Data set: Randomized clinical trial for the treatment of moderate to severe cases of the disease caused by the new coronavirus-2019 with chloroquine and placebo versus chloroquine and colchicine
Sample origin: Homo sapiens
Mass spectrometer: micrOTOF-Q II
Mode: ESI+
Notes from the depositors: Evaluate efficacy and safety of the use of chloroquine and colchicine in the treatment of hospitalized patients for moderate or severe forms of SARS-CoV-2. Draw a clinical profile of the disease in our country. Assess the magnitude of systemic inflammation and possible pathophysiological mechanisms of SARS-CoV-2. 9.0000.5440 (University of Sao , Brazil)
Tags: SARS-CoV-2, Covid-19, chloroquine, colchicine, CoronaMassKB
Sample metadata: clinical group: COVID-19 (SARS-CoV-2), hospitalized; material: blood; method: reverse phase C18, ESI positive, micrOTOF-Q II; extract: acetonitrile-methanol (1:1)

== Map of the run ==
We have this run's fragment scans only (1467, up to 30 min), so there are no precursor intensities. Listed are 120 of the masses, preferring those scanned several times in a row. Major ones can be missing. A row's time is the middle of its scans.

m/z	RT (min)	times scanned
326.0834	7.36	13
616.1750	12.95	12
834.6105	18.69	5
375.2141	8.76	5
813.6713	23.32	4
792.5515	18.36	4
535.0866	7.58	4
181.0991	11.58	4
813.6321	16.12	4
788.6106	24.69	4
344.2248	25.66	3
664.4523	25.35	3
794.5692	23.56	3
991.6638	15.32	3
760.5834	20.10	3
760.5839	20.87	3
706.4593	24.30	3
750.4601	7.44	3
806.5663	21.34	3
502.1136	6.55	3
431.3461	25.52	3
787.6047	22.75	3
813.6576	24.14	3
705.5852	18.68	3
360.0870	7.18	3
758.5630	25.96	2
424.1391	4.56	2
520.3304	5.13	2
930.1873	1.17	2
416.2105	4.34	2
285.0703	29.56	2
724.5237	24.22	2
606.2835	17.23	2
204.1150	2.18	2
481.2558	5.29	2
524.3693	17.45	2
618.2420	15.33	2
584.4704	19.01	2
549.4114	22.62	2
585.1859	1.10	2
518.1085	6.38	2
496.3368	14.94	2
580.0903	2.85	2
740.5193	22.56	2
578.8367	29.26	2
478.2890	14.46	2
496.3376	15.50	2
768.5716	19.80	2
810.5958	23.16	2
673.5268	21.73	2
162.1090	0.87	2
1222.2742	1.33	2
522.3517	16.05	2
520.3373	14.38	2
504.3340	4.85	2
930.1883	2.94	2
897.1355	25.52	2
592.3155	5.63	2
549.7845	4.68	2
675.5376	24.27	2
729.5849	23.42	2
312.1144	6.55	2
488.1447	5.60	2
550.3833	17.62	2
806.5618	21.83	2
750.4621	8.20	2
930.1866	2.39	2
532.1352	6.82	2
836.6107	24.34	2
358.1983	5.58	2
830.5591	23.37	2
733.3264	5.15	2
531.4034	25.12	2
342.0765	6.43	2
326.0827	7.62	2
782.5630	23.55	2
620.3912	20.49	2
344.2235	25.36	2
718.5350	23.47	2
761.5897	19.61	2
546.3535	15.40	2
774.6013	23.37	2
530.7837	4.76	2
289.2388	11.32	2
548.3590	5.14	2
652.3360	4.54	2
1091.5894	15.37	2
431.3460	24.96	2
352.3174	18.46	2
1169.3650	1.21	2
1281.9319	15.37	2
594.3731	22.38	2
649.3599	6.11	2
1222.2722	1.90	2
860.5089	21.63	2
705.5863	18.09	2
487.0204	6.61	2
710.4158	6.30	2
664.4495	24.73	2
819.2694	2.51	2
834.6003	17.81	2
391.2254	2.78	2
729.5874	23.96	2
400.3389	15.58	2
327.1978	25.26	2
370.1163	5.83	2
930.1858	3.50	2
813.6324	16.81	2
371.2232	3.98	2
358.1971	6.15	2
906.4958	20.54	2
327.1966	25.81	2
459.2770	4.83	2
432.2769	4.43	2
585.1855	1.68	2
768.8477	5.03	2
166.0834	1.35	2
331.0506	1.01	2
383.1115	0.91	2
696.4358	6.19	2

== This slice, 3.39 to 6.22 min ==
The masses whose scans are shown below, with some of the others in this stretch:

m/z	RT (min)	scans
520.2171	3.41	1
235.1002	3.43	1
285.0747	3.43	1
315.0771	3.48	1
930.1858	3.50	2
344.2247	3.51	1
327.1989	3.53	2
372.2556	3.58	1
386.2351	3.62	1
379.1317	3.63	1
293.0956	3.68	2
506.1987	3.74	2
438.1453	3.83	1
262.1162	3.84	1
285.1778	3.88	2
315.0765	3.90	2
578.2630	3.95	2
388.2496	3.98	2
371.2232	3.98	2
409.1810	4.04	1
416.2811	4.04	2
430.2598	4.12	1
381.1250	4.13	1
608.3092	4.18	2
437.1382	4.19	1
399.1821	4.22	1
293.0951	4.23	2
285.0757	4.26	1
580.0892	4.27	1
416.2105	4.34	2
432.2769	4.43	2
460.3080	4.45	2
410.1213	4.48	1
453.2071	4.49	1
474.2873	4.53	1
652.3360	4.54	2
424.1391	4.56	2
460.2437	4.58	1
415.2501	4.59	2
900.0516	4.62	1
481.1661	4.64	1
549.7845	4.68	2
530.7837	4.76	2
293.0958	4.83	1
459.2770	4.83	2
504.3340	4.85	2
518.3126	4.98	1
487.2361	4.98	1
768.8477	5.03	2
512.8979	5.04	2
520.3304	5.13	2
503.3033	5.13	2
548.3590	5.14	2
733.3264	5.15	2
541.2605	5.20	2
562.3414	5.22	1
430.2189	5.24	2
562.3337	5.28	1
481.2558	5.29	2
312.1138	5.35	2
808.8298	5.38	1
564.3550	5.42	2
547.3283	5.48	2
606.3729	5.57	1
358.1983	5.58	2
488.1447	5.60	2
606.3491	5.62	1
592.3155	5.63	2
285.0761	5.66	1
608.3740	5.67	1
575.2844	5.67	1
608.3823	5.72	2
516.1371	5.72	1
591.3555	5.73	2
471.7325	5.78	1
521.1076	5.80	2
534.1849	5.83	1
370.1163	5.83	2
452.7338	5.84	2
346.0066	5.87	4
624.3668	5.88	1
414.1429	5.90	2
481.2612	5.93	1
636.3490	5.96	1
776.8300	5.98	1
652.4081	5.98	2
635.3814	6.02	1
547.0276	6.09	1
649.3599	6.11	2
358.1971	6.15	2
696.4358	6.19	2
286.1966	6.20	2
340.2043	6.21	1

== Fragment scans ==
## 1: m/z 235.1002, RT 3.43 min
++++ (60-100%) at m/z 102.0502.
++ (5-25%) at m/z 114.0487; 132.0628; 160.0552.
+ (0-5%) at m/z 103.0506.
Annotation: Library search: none. Formula candidates: C11H15N4S+, score 0.21.

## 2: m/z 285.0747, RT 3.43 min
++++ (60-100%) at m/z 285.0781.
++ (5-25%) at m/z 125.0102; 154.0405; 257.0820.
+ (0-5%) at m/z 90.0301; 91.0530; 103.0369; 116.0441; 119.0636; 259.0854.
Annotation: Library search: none. No formula scored well. Neutral losses: CO to 257.0820.

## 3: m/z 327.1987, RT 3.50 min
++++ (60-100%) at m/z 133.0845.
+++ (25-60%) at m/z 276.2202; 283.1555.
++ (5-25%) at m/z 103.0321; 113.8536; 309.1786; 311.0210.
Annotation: [M+H]+ of C14H30O8; best candidate, uncertain: heptaethylene glycol, OCCOCCOCCOCCOCCOCCOCCO. Confidence 0.64.
Candidates for C14H30O8 [M+H]+, with the chance of each:
- 64% heptaethylene glycol, OCCOCCOCCOCCOCCOCCOCCO
- 36% not listed
Peaks:
- m/z 133.0845 C6H13O3+

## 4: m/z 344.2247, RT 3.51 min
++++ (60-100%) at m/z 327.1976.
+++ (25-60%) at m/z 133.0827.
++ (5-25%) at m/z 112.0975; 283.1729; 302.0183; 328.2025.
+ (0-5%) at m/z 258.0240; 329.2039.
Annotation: Elutes with scan 3, and the two masses fit one molecule, C14H30O8, as [M+H]+ there and [M+NH4]+ here. [M+NH4]+ of C14H30O8, probably heptaethylene glycol, OCCOCCOCCOCCOCCOCCOCCO. Confidence 0.88. Class: Organooxygen compounds. This scan alone may not settle the call.
Candidates for C14H30O8 [M+NH4]+, with the chance of each:
- 88% heptaethylene glycol, OCCOCCOCCOCCOCCOCCOCCO
- 12% not listed
Peaks:
- m/z 283.1729 C12H27O7+ (*OCCOCCOCCOCCOCCOCCO)
- m/z 327.1976 C14H31O8+ (loss of NH3)

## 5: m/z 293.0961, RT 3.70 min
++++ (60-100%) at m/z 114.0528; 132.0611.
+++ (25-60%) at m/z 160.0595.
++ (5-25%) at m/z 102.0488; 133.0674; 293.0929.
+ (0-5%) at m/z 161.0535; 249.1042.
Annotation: Composition C10H17N2O8+; not identified further. This scan alone may not settle the call.

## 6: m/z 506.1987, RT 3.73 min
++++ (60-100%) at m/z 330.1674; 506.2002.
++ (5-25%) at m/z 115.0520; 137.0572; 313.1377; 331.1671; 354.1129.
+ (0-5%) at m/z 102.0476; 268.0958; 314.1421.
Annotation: C25H32NO10+; most likely C25H31NO10 as [M+H]+. No structure assigned. Confidence 0.85.
Peaks:
- m/z 268.0958 C16H14NO3+
- m/z 330.1674 C19H24NO4+
- m/z 331.1671 C23H23O2+
- m/z 506.2002 C25H32NO10+ precursor

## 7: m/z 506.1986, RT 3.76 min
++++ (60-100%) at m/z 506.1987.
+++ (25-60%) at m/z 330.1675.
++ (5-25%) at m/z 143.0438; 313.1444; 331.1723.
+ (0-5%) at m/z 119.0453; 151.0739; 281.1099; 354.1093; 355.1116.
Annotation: C25H32NO10+; most likely C25H31NO10 as [M+H]+. No structure assigned. This scan alone may not settle the call. Confidence 0.84.
Peaks:
- m/z 151.0739 C9H11O2+
- m/z 313.1444 C19H21O4+
- m/z 330.1675 C19H24NO4+
- m/z 506.1987 C25H32NO10+ precursor

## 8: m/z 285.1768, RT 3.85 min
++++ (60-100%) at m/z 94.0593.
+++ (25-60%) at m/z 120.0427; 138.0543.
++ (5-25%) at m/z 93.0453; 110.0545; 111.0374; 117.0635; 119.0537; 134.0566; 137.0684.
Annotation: Composition C14H25N2O4+; not identified further.

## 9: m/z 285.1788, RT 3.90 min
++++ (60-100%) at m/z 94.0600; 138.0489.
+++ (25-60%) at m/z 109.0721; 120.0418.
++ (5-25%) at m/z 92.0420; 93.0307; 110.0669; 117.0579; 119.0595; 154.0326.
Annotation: Composition C14H25N2O4+; not identified further.

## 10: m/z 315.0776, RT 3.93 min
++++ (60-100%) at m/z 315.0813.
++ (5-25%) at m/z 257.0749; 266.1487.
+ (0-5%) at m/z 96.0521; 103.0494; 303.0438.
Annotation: [M+Na]+ of C10H16N2O8, probably EDTA, O=C(O)CN(CCN(CC(=O)O)CC(=O)O)CC(=O)O. Confidence 0.88. Class: Carboxylic acids and derivatives. Another ion of the same compound would help confirm this.
Peaks:
- m/z 103.0494 C3H7N2O2+
- m/z 315.0813 C10H16N2NaO8+ precursor

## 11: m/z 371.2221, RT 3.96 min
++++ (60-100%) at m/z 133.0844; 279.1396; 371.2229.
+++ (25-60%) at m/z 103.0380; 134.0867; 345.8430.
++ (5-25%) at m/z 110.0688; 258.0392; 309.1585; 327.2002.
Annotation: Best ion formula, uncertain: C16H35O9+. This scan alone may not settle the call.

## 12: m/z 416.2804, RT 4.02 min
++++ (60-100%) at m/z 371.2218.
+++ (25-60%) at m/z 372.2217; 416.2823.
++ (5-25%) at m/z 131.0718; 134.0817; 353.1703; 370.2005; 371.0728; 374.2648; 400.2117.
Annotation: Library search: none. Formula candidates: C22H42NO4S+, score 0.18. Neutral losses: C2H7N to 371.2218.

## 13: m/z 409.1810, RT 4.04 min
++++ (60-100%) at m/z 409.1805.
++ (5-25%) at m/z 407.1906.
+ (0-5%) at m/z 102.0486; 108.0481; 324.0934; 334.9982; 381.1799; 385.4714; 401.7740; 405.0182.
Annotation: Composition C16H34KO9+; not identified further. Another ion of the same compound would help confirm this.

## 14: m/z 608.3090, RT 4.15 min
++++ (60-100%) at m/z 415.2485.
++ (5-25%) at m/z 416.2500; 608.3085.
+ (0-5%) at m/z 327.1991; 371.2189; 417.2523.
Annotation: Composition C24H50NO16+; not identified further. Confidence 0.95.
Peaks:
- m/z 327.1991 C14H31O8+
- m/z 415.2485 C18H39O10+
- m/z 608.3085 C24H50NO16+ precursor

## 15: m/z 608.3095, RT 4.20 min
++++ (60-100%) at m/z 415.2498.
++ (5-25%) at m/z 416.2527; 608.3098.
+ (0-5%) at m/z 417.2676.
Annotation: C24H50NO16+; most likely C24H46O16 as [M+NH4]+. No structure assigned. Confidence 0.94.
Candidates for C24H46O16 [M+NH4]+, with the chance of each:
- 19% O=C(O)C1OC(OCCOCCOCCOCCOCCOCCOCCOCCOCCO)C(O)C(O)C1O (in silico)
- 81% not listed
Peaks:
- m/z 415.2498 C18H39O10+
- m/z 608.3098 C24H50NO16+ precursor

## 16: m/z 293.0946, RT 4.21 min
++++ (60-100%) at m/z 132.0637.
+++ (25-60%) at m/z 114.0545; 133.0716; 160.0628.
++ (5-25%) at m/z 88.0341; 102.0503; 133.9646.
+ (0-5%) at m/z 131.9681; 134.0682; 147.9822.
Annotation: [M+H]+ of C10H16N2O8, probably EDTA, O=C(O)CN(CCN(CC(=O)O)CC(=O)O)CC(=O)O. Confidence 0.88. Class: Carboxylic acids and derivatives. This scan alone may not settle the call.
Candidates for C10H16N2O8 [M+H]+, with the chance of each:
- 88% EDTA, O=C(O)CN(CCN(CC(=O)O)CC(=O)O)CC(=O)O
- 12% not listed
Peaks:
- m/z 114.0545 C5H8NO2+
- m/z 132.0637 C5H10NO3+

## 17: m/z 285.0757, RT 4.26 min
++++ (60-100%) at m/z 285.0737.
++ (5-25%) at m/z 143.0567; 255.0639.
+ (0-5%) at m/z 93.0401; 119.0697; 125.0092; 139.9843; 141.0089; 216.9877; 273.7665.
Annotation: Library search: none. No formula scored well. Neutral losses: CH2O to 255.0639. By mass alone: 119.0697 C5H11O3+.

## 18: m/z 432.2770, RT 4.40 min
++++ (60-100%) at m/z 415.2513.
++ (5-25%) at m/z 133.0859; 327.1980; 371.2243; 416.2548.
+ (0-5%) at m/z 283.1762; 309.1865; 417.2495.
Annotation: [M+NH4]+ of C18H38O10, probably Nonaethylene glycol, OCCOCCOCCOCCOCCOCCOCCOCCOCCO. Confidence 0.84. Class: Organooxygen compounds.
Candidates for C18H38O10 [M+NH4]+, with the chance of each:
- 84% Nonaethylene glycol, OCCOCCOCCOCCOCCOCCOCCOCCOCCO
- 16% not listed
Peaks:
- m/z 133.0859 C6H13O3+ (*CCOCCOCCO)
- m/z 327.1980 C14H31O8+ (*OCCOCCOCCOCCOCCOCCOCCO)
- m/z 371.2243 C16H35O9+ (*OCCOCCOCCOCCOCCOCCOCCOCCO)
- m/z 415.2513 C18H39O10+ (loss of NH3)

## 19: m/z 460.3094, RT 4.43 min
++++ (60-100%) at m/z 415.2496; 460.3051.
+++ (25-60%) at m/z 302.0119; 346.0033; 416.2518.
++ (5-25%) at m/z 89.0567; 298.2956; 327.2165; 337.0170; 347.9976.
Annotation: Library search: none. No formula scored well. Neutral losses: C2H7N to 415.2496.

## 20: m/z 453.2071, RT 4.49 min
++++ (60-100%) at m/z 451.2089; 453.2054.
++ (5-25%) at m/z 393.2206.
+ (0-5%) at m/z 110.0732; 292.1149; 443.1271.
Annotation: Comes out with scan 18, and together they fit one molecule, C18H38O10, as [M+NH4]+ there and [M+K]+ here. So this ion is probably C18H38KO10+.

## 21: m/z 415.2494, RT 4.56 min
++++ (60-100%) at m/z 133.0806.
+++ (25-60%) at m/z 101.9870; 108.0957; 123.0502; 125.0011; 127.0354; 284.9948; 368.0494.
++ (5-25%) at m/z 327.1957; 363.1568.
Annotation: Best ion formula, uncertain: C18H39O10+. This scan alone may not settle the call. Much of the strong signal is not assigned to this ion.

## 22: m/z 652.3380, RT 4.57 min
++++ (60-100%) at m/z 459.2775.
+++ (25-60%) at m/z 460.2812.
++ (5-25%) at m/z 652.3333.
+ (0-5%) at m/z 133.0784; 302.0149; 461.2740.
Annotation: Best ion formula, uncertain: C26H54NO17+. Confidence 0.70.
Candidates for C26H50O17 [M+NH4]+, with the chance of each:
- 20% O=C(O)C1OC(OCCOCCOCCOCCOCCOCCOCCOCCOCCOCCO)C(O)C(O)C1O (in silico)
- 80% not listed
Peaks:
- m/z 459.2775 C20H43O11+
- m/z 652.3333 C26H54NO17+ precursor

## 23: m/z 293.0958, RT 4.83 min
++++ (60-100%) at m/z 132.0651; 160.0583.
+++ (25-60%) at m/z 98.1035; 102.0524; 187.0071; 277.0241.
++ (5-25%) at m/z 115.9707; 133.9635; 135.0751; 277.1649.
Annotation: [M+H]+ of C10H16N2O8, probably EDTA, O=C(O)CN(CCN(CC(=O)O)CC(=O)O)CC(=O)O.

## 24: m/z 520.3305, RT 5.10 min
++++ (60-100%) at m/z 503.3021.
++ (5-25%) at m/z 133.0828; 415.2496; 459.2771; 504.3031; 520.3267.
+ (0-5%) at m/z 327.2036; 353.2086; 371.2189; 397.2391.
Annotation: Composition C22H50NO12+; not identified further. Confidence 1.00. Class: Organooxygen compounds.
Peaks:
- m/z 415.2496 C18H39O10+
- m/z 459.2771 C20H43O11+ (loss of C2H7NO)
- m/z 503.3021 C22H47O12+ (loss of NH3)
- m/z 520.3267 C22H50NO12+ precursor

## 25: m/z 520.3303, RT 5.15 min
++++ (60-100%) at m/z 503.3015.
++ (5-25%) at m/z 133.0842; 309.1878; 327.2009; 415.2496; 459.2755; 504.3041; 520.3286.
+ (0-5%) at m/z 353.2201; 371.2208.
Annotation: Composition C22H50NO12+; not identified further. Confidence 1.00. Class: Organooxygen compounds.
Peaks:
- m/z 133.0842 C6H13O3+
- m/z 327.2009 C14H31O8+
- m/z 415.2496 C18H39O10+
- m/z 459.2755 C20H43O11+ (loss of C2H7NO)
- m/z 503.3015 C22H47O12+ (loss of NH3)
- m/z 520.3286 C22H50NO12+ precursor

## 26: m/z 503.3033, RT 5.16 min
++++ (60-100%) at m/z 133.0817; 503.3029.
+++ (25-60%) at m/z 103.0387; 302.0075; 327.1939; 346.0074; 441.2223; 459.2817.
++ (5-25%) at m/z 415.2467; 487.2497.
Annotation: Composition C22H47O12+; not identified further. This scan alone may not settle the call. Much of the strong signal is not assigned to this ion.

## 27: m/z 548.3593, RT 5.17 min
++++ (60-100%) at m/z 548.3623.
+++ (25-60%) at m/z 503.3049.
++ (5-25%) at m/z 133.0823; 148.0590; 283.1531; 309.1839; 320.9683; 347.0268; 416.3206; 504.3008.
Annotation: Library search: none. No formula scored well. Neutral losses: C2H7N to 503.3049, C5H8O4 to 416.3206.

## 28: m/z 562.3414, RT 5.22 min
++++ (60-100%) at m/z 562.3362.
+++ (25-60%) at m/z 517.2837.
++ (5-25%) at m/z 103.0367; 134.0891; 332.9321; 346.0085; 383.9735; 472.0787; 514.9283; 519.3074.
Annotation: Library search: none. No formula scored well. Neutral losses: C2H7N to 517.2837.

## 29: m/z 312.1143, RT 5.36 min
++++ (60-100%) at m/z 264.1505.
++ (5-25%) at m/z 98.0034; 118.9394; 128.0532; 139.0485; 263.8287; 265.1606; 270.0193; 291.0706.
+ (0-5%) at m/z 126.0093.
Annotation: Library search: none. Formula candidates: C17H18N3OS+, score 0.10.

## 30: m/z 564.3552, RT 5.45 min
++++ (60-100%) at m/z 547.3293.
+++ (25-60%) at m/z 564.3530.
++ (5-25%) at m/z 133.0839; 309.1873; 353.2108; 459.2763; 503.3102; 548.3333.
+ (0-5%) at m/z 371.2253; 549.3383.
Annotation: [M+NH4]+ of C24H50O13, probably dodecaethylene glycol, OCCOCCOCCOCCOCCOCCOCCOCCOCCOCCOCCOCCO. Confidence 0.80. Class: Organooxygen compounds.
Candidates for C24H50O13 [M+NH4]+, with the chance of each:
- 80% dodecaethylene glycol, OCCOCCOCCOCCOCCOCCOCCOCCOCCOCCOCCOCCO
- 20% not listed
Peaks:
- m/z 133.0839 C6H13O3+ (*CCOCCOCCO)
- m/z 309.1873 C14H29O7+ (*CCOCCOCCOCCOCCOCCOCCO)
- m/z 459.2763 C20H43O11+ (*OCCOCCOCCOCCOCCOCCOCCOCCOCCOCCO)
- m/z 547.3293 C24H51O13+ (loss of NH3)
- m/z 564.3530 C24H54NO13+ precursor

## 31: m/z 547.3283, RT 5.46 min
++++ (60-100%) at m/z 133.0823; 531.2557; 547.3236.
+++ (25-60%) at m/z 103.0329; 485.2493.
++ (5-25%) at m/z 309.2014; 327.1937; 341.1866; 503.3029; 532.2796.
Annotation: Appears at about the same time as scan 30, and together they fit one molecule, C24H50O13, as [M+NH4]+ there and [M+H]+ here. Going by this scan only: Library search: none. No formula scored well.

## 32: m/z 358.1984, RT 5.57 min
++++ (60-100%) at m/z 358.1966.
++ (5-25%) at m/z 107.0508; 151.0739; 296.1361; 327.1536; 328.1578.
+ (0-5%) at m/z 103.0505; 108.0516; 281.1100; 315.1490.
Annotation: Best ion formula, uncertain: C21H28NO4+.

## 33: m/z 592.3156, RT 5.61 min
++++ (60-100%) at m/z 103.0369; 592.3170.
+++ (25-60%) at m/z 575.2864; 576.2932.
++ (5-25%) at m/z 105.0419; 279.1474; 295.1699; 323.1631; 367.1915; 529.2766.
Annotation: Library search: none. Formula candidates: C37H42N3O4+, score 0.16; C30H46N3O9+, score 0.08. Neutral losses: NH3 to 575.2864.

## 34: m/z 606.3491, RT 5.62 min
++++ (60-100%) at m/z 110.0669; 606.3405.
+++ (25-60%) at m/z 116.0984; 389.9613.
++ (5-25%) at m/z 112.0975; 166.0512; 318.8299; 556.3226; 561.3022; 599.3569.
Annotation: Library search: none. No formula scored well.

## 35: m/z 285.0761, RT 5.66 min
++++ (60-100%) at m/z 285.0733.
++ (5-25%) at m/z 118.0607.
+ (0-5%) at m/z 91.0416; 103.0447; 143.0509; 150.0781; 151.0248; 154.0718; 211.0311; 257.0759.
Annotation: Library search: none. No formula scored well.

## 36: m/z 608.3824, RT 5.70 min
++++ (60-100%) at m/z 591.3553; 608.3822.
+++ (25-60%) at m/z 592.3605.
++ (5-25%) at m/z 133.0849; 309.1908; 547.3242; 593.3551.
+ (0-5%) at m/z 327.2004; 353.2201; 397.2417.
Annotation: [M+NH4]+ of C26H54O14, probably HO-PEG13-OH, OCCOCCOCCOCCOCCOCCOCCOCCOCCOCCOCCOCCOCCO. Confidence 0.75.
Candidates for C26H54O14 [M+NH4]+, with the chance of each:
- 75% HO-PEG13-OH, OCCOCCOCCOCCOCCOCCOCCOCCOCCOCCOCCOCCOCCO
- 25% not listed
Peaks:
- m/z 133.0849 C6H13O3+ (*CCOCCOCCO)
- m/z 309.1908 C14H29O7+ (*CCOCCOCCOCCOCCOCCOCCO)
- m/z 327.2004 C14H31O8+ (*OCCOCCOCCOCCOCCOCCOCCO)
- m/z 591.3553 C26H55O14+ (loss of NH3)
- m/z 608.3822 C26H58NO14+ precursor

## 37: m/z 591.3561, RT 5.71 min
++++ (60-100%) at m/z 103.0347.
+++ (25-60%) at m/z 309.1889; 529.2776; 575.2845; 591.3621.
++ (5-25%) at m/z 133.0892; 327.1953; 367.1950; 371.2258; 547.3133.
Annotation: Elutes with scan 36, and together they fit one molecule, C26H54O14, as [M+NH4]+ there and [M+H]+ here. That would make the ion C26H55O14+.

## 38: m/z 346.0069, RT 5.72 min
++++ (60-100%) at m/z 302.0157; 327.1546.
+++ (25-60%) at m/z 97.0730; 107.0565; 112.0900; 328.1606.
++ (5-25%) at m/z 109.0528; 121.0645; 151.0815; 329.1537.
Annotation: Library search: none. No formula scored well. Neutral losses: CO2 to 302.0157.

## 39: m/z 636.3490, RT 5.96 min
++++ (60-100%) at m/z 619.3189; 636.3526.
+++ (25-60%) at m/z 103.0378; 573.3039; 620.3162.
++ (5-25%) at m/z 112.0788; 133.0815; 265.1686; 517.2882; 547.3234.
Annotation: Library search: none. No formula scored well. Neutral losses: NH3 to 619.3189. By mass alone: 103.0378 C4H7O3+.

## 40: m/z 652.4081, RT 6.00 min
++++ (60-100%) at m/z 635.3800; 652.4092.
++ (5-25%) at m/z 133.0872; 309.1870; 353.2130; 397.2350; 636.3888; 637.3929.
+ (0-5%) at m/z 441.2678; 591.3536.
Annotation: [M+NH4]+ of C28H58O15, probably HO-PEG14-OH, OCCOCCOCCOCCOCCOCCOCCOCCOCCOCCOCCOCCOCCOCCO. Confidence 0.76. Class: Organooxygen compounds.
Candidates for C28H58O15 [M+NH4]+, with the chance of each:
- 76% HO-PEG14-OH, OCCOCCOCCOCCOCCOCCOCCOCCOCCOCCOCCOCCOCCOCCO
- 24% not listed
Peaks:
- m/z 591.3536 C26H55O14+ (*OCCOCCOCCOCCOCCOCCOCCOCCOCCOCCOCCOCCOCCO)
- m/z 635.3800 C28H59O15+ (loss of NH3)
- m/z 652.4092 C28H62NO15+ precursor

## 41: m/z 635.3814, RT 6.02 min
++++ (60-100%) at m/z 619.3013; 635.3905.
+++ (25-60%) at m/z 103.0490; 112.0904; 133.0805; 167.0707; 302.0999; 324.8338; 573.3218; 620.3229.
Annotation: Comes out with scan 40, and together they fit one molecule, C28H58O15, as [M+NH4]+ there and [M+H]+ here. Without that clue: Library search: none. No formula scored well. By mass alone: 103.0490 C3H7N2O2+.

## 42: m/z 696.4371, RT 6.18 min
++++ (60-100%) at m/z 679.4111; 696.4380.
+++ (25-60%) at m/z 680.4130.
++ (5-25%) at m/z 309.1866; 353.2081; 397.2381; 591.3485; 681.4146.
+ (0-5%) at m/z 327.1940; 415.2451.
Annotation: [M+NH4]+ of C30H62O16; best candidate, uncertain: HO-PEG15-OH, OCCOCCOCCOCCOCCOCCOCCOCCOCCOCCOCCOCCOCCOCCOCCO. Confidence 0.53.
Candidates for C30H62O16 [M+NH4]+, with the chance of each:
- 53% HO-PEG15-OH, OCCOCCOCCOCCOCCOCCOCCOCCOCCOCCOCCOCCOCCOCCOCCO
- 47% not listed
Peaks:
- m/z 327.1940 C21H27O3+
- m/z 353.2081 C23H29O3+
- m/z 679.4111 C30H63O16+ (loss of NH3)
- m/z 696.4380 C30H66NO16+ precursor

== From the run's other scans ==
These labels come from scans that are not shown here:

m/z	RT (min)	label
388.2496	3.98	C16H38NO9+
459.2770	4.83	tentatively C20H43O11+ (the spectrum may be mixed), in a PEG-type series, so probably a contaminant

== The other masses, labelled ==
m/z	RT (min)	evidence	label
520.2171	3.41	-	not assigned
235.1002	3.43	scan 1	not assigned
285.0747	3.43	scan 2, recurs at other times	not assigned (perhaps background, or a peak's tail)
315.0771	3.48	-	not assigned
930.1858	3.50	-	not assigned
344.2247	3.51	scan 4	likely heptaethylene glycol, C14H30O8 [M+NH4]+, usually a lab contaminant
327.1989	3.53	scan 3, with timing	probably [M+H]+ of the molecule that gives 344.2247 (likely heptaethylene glycol), usually a lab contaminant
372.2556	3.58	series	probably a PEG-type polymer or detergent, in a series with steps of C2H4O
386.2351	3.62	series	probably a PEG-type polymer or detergent, in a series with steps of C2H4O
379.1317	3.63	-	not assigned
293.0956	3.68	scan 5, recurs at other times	probably C10H17N2O8+ (perhaps background, or a peak's tail)
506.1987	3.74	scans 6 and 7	probably C25H31NO10 [M+H]+
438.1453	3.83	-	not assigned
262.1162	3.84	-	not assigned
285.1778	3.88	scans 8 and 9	probably C14H25N2O4+
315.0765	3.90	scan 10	likely EDTA, C10H16N2O8 [M+Na]+, usually a lab contaminant
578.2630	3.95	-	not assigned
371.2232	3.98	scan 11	tentatively C16H35O9+, in a PEG-type series, so probably a contaminant
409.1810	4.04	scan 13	probably C16H34KO9+
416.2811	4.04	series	probably a PEG-type polymer or detergent, in a series with steps of C2H4O
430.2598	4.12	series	probably a PEG-type polymer or detergent, in a series with steps of C2H4O
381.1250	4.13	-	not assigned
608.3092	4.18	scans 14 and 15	probably C24H46O16 [M+NH4]+
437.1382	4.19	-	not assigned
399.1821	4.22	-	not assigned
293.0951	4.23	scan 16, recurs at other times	likely EDTA, C10H16N2O8 [M+H]+, usually a lab contaminant (perhaps background, or a peak's tail)
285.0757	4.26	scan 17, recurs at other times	not assigned (perhaps background, or a peak's tail)
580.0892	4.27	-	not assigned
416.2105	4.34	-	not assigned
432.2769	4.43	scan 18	likely Nonaethylene glycol, C18H38O10 [M+NH4]+, usually a lab contaminant
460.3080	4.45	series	probably a PEG-type polymer or detergent, in a series with steps of C2H4O
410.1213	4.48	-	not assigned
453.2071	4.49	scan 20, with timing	probably [M+K]+ of the molecule that gives 432.2769 (likely Nonaethylene glycol), usually a lab contaminant
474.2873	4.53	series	probably a PEG-type polymer or detergent, in a series with steps of C2H4O
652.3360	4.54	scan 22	tentatively C26H54NO17+
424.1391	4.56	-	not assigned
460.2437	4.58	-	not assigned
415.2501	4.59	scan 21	tentatively C18H39O10+ (the spectrum may be mixed), in a PEG-type series, so probably a contaminant
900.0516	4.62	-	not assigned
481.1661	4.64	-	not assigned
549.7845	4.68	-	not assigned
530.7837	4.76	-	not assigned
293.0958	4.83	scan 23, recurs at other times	likely EDTA, C10H16N2O8 [M+H]+, usually a lab contaminant (perhaps background, or a peak's tail)
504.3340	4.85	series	probably a PEG-type polymer or detergent, in a series with steps of C2H4O
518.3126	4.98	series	probably a PEG-type polymer or detergent, in a series with steps of C2H4O
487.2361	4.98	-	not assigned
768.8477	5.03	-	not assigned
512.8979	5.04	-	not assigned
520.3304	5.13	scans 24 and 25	C22H50NO12+, in a PEG-type series, so probably a contaminant
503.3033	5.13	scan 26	probably C22H47O12+ (the spectrum may be mixed), in a PEG-type series, so probably a contaminant
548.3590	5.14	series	probably a PEG-type polymer or detergent, in a series with steps of C2H4O
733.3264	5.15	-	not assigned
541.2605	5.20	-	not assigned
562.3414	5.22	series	probably a PEG-type polymer or detergent, in a series with steps of C2H4O
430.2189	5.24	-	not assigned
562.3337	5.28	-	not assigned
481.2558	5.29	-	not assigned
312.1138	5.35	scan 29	not assigned
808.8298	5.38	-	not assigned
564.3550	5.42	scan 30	likely dodecaethylene glycol, C24H50O13 [M+NH4]+, usually a lab contaminant
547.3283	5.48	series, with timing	probably [M+H]+ of the molecule that gives 564.3550 (likely dodecaethylene glycol), usually a lab contaminant
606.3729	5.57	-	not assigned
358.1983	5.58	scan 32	tentatively C21H28NO4+
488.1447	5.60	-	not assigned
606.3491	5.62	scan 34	not assigned
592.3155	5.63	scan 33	not assigned
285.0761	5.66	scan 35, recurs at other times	not assigned (perhaps background, or a peak's tail)
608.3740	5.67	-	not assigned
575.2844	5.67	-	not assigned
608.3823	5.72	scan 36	likely HO-PEG13-OH, C26H54O14 [M+NH4]+, usually a lab contaminant
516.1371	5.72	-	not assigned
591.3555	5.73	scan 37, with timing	probably [M+H]+ of the molecule that gives 608.3823 (likely HO-PEG13-OH), usually a lab contaminant
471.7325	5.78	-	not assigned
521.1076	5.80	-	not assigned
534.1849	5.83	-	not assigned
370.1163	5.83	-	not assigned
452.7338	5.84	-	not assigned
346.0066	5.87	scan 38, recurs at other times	not assigned (perhaps background, or a peak's tail)
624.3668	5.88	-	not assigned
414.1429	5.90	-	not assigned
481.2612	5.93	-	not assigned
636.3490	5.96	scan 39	not assigned
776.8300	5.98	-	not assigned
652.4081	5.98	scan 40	likely HO-PEG14-OH, C28H58O15 [M+NH4]+, usually a lab contaminant
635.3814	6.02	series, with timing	probably [M+H]+ of the molecule that gives 652.4081 (likely HO-PEG14-OH), usually a lab contaminant
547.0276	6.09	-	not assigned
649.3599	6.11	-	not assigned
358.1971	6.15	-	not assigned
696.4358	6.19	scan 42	tentatively HO-PEG15-OH, C30H62O16 [M+NH4]+, usually a lab contaminant
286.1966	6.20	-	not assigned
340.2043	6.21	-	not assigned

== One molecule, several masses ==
- At 3.51 min, 2 masses probably come from one molecule, likely heptaethylene glycol (C14H30O8), usually a lab contaminant: 344.2247 [M+NH4]+ and 327.1989 [M+H]+.
- At 4.43 min, 2 masses probably come from one molecule, likely Nonaethylene glycol (C18H38O10), usually a lab contaminant: 432.2769 [M+NH4]+ and 453.2071 [M+K]+.
- At 5.42 min, 2 masses probably come from one molecule, likely dodecaethylene glycol (C24H50O13), usually a lab contaminant: 564.3550 [M+NH4]+ and 547.3283 [M+H]+.
- At 5.72 min, 2 masses probably come from one molecule, likely HO-PEG13-OH (C26H54O14), usually a lab contaminant: 608.3823 [M+NH4]+ and 591.3555 [M+H]+.
- At 5.98 min, 2 masses probably come from one molecule, likely HO-PEG14-OH (C28H58O15), usually a lab contaminant: 652.4081 [M+NH4]+ and 635.3814 [M+H]+.